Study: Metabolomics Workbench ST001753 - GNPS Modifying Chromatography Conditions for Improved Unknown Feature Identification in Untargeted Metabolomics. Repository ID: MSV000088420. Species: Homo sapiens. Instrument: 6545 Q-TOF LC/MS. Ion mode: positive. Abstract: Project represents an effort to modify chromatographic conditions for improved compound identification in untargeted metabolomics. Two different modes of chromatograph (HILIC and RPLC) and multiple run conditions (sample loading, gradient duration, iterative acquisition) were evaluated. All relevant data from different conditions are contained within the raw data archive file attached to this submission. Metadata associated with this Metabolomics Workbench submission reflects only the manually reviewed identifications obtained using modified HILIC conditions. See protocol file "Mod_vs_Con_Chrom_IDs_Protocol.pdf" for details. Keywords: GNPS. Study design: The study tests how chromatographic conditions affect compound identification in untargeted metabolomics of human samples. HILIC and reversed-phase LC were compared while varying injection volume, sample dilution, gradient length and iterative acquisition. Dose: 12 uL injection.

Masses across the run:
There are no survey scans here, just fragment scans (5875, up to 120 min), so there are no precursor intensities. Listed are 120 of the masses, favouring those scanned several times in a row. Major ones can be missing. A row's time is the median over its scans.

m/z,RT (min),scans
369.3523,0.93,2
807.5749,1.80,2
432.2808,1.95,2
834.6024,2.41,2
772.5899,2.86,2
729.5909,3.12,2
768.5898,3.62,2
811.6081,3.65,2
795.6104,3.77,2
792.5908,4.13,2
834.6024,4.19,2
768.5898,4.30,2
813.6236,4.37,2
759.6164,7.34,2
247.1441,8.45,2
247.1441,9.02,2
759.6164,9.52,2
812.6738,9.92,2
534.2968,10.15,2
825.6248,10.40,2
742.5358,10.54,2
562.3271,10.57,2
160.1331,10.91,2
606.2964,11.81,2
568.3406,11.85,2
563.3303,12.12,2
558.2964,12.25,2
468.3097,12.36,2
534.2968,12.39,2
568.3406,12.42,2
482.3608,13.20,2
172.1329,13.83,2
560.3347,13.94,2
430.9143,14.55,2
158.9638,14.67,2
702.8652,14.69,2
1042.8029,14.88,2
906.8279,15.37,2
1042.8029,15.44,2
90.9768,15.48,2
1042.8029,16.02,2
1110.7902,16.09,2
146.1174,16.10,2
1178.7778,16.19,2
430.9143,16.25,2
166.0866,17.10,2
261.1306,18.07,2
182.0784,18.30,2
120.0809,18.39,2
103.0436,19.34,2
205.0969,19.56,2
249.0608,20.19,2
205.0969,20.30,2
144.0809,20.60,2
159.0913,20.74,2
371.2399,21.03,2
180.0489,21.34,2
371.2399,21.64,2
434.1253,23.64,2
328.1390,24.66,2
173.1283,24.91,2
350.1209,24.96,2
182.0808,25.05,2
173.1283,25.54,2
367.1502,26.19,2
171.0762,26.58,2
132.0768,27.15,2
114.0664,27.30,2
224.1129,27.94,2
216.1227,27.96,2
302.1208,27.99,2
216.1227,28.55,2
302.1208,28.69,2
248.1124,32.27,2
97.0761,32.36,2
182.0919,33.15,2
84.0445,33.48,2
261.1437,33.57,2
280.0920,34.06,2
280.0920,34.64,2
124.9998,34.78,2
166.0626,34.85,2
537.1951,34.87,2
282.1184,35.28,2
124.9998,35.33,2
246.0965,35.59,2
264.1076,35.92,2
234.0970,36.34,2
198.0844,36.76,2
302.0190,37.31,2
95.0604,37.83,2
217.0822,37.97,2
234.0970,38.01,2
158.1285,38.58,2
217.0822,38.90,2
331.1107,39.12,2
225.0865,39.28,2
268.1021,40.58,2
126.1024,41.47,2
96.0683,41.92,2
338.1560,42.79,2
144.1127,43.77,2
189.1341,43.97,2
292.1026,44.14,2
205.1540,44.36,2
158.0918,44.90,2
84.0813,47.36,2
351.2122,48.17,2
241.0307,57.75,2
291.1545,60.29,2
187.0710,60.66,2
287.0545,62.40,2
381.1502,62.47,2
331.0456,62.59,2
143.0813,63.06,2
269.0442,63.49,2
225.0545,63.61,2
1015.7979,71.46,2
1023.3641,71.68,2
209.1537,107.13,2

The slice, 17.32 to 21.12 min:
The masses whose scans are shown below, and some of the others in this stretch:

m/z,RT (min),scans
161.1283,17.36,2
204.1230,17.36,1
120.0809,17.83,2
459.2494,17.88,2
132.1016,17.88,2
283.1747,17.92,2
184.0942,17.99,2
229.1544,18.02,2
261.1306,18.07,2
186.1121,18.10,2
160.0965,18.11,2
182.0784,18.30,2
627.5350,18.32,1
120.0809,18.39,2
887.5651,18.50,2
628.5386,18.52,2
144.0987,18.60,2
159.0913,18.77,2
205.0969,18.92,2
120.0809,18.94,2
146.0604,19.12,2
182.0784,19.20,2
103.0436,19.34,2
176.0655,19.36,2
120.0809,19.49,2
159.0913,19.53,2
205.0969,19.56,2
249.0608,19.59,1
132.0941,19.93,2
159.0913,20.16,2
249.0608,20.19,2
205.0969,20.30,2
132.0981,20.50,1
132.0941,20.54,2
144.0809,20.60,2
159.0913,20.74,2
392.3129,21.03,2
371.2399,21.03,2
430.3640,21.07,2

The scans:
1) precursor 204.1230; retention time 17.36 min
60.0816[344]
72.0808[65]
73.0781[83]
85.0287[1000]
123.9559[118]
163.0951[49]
Tentatively Acetylcarnitine, CC(=O)OC(CC(=O)O)C[N+](C)(C)C (C9H18NO4, [M]+).
Peak assignments:
60.0816: C3H10N+
72.0808: C4H10N+
85.0287: C4H5O2+
Possible structures for C9H18NO4 [M]+ (probability):
Acetylcarnitine, CC(=O)OC(CC(=O)O)C[N+](C)(C)C 0.65
other 0.35

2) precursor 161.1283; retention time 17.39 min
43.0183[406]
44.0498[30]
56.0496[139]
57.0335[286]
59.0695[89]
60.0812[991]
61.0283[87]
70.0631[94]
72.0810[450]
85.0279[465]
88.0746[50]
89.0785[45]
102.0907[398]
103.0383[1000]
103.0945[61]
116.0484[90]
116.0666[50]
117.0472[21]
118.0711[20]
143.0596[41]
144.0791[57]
Composition C7H17N2O2+; not identified further.
Peak assignments:
43.0183: C2H3O+
56.0496: C3H6N+
57.0335: C3H5O+
60.0812: C3H10N+
61.0283: C2H5O2+
72.0810: C4H10N+
85.0279: C4H5O2+
88.0746: C4H10NO+
102.0907: C5H12NO+

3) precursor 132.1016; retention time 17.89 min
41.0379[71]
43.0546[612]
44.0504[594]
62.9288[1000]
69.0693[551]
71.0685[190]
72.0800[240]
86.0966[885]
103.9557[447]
Tentatively Leucine, CC(C)CC(N)C(=O)O or a related isomer (C6H13NO2, [M+H]+). Class: Carboxylic acids and derivatives.
Peak assignments:
41.0379: C3H5+
43.0546: C3H7+
44.0504: C2H6N+
69.0693: C5H9+
72.0800: C4H10N+
86.0966: C5H12N+

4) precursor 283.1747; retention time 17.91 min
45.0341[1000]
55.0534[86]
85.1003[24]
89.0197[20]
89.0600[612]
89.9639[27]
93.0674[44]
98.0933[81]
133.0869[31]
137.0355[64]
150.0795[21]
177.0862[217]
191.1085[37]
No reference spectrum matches. Ranked ion formulas (unconfirmed): C12H27O7+ 0.55. Top candidate: [M+H]+ of C12H26O7. Assuming C12H27O7+: assigned product ions: 89.0600 C4H9O2+, 55.0534 C4H7+, 45.0341 C2H5O+.

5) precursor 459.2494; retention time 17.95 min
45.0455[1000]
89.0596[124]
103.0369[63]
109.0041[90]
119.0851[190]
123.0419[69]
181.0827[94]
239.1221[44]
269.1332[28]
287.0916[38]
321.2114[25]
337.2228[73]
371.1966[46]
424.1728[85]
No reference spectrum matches. No formula scored well. Low-mass fragments fit 119.0851 C9H11+, 89.0596 C4H9O2+.

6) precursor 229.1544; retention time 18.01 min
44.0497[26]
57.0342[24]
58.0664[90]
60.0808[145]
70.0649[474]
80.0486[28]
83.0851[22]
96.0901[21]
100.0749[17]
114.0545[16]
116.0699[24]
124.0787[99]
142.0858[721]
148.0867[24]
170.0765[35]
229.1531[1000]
[M]+ of C11H21N2O3, probably Tmap, CC(C(=O)N1CCCC1C(=O)[O-])[N+](C)(C)C. Class: Carboxylic acids and derivatives.
Peak assignments:
60.0808: C3H10N+ protonated trimethylamine
70.0649: C4H8N+ pyrrolinium (proline/pyrrolidine immonium)
142.0858: C7H12NO2+
229.1531: C11H21N2O3+ (precursor)
Possible structures for C11H20N2O3 [M]+ (probability):
Tmap, CC(C(=O)N1CCCC1C(=O)[O-])[N+](C)(C)C 0.70
other 0.30

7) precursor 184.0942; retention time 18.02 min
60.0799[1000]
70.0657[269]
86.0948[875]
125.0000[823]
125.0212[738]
C7H15NNaO3+; most likely C7H15NO3 as [M+Na]+. No structure assigned. Class: Organonitrogen compounds. This ion alone may not settle the call.
Peak assignments:
60.0799: C3H10N+
70.0657: C4H8N+
125.0212: C4H6NaO3+

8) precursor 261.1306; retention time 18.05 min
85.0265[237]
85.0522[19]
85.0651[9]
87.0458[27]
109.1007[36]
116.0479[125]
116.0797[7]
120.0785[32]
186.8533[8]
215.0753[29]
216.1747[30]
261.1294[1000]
Tentatively pentaethylene glycol, OCCOCCOCCOCCOCCO (C10H22O6, [M+Na]+). This ion alone may not settle the call.
Peak assignments:
85.0265: C2H6NaO2+
109.1007: C8H13+
261.1294: C10H22NaO6+ (precursor)

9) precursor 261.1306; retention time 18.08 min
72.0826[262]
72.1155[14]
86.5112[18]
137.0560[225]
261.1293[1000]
Composition C10H22NaO6+; not identified further. This ion alone may not settle the call.

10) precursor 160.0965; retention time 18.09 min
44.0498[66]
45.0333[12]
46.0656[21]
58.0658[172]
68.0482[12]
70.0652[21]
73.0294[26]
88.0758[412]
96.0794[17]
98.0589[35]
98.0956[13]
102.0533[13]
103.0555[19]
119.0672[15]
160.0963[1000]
[M+H]+ of C7H13NO3, probably Betonicine, C[N+]1(C)CC(O)CC1C(=O)[O-].
Peak assignments:
44.0498: C2H6N+
46.0656: C2H8N+
58.0658: C3H8N+ dimethyliminium
70.0652: C4H8N+ pyrrolinium (proline/pyrrolidine immonium)
88.0758: C4H10NO+
98.0589: C5H8NO+
160.0963: C7H14NO3+ (precursor)
Possible structures (probability):
Betonicine, C[N+]1(C)CC(O)CC1C(=O)[O-] as [M+H]+ 0.83
4-methyl-1,4-oxazepane-6-carboxylic acid, CN1CCOCC(C(=O)O)C1 as [M+H]+ 0.05
4-hydroxy-1,1-dimethyl-3-pyrrolidin-1-iumcarboxylic acid, C[N+]1(C)CC(O)C(C(=O)O)C1 as [M]+ 0.04
other 0.08

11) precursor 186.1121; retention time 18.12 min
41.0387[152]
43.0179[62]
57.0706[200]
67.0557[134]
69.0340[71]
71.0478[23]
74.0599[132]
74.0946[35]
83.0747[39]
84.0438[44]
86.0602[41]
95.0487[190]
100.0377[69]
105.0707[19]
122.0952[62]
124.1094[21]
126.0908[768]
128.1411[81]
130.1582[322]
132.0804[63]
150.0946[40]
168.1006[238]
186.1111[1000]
C9H16NO3+; most likely C9H15NO3 as [M+H]+. No structure assigned.
Peak assignments:
41.0387: C3H5+
43.0179: C2H3O+
57.0706: C4H9+
69.0340: C4H5O+
74.0599: C3H8NO+
84.0438: C4H6NO+
86.0602: C4H8NO+
95.0487: C6H7O+
126.0908: C7H12NO+
132.0804: C9H10N+
186.1111: C9H16NO3+ (precursor)
Possible structures for C9H15NO3 [M+H]+ (probability):
Ecgonine, CN1C2CCC1C(C(=O)O)C(O)C2 0.12
other 0.88

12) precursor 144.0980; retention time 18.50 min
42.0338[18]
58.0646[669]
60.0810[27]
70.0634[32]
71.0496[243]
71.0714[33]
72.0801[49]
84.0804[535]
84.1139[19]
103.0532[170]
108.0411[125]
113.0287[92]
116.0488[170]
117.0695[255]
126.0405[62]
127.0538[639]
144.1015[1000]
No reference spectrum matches. No formula scored well. Low-mass fragments fit 72.0801 C4H10N+.

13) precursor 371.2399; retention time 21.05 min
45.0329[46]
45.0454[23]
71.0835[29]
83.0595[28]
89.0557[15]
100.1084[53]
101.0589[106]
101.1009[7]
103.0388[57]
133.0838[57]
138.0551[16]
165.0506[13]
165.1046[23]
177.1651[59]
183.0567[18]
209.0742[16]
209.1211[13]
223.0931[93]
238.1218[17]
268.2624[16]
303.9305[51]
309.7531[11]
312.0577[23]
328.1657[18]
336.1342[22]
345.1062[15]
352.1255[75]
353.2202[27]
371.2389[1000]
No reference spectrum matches. No formula scored well. Low-mass fragments fit 138.0551 C7H8NO2+, 103.0388 C4H7O3+, 83.0595 C4H7N2+, 45.0329 C2H5O+.

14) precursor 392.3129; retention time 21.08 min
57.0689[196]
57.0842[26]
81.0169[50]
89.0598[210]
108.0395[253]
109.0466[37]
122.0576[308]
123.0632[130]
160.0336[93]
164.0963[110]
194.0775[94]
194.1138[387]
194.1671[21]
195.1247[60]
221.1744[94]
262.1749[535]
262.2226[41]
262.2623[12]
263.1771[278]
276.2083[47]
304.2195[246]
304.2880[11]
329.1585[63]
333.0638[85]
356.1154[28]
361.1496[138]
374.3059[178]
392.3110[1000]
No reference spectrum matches. Ranked ion formulas (unconfirmed): C19H42N3O5+ 0.54. Top candidate: [M+H]+ of C19H41N3O5. Assuming C19H42N3O5+: fragment formulas: 262.1749 C11H24N3O4+, 221.1744 C11H25O4+, 194.1138 C6H16N3O4+, 194.0775 C5H12N3O5+, 57.0689 C4H9+.

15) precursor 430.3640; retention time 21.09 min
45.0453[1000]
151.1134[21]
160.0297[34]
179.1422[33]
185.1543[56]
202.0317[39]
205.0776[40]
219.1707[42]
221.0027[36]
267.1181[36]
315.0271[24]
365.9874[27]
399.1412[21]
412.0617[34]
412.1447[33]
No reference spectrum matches. Ranked ion formulas (unconfirmed): C23H48N3O4+ 0.31.

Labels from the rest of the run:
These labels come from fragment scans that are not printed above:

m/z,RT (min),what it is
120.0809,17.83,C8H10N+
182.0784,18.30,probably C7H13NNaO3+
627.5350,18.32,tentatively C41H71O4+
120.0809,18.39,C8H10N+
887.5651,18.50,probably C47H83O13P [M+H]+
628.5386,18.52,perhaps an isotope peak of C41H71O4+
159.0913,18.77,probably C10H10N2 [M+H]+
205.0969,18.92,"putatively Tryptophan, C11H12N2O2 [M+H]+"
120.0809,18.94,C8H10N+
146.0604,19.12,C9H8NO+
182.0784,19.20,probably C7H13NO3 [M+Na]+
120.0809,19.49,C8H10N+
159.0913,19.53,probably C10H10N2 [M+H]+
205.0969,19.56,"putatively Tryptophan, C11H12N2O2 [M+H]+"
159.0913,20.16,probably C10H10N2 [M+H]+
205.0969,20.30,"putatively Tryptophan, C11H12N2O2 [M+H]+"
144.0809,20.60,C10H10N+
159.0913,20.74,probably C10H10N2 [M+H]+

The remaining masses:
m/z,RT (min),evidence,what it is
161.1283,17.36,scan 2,C7H17N2O2+
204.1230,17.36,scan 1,"tentatively Acetylcarnitine, C9H18NO4 [M]+"
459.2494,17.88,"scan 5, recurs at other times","unassigned (perhaps background, or a peak's tail)"
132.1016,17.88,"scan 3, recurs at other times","tentatively Leucine or an isomer, C6H13NO2 [M+H]+ (perhaps background, or a peak's tail)"
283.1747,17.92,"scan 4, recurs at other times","unassigned (perhaps background, or a peak's tail)"
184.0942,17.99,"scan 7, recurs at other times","probably C7H15NO3 [M+Na]+ (perhaps background, or a peak's tail)"
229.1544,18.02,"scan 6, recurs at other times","likely Tmap, C11H21N2O3 [M]+ (perhaps background, or a peak's tail)"
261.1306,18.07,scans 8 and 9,"tentatively pentaethylene glycol, C10H22O6 [M+Na]+, usually a lab contaminant"
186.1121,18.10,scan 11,probably C9H15NO3 [M+H]+
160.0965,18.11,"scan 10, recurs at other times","likely Betonicine, C7H13NO3 [M+H]+ (perhaps background, or a peak's tail)"
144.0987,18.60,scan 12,unassigned
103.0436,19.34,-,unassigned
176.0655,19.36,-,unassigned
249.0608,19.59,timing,probably [M+2Na-H]+ of the molecule that gives 205.0969 (putatively Tryptophan)
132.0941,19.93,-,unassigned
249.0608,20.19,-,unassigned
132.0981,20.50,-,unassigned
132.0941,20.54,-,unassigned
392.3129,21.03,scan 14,unassigned
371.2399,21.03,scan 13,unassigned
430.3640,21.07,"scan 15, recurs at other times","unassigned (perhaps background, or a peak's tail)"

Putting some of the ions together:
- At 19.56 min, 2 masses probably come from one molecule, putatively Tryptophan (C11H12N2O2): 205.0969 [M+H]+ and 249.0608 [M+2Na-H]+.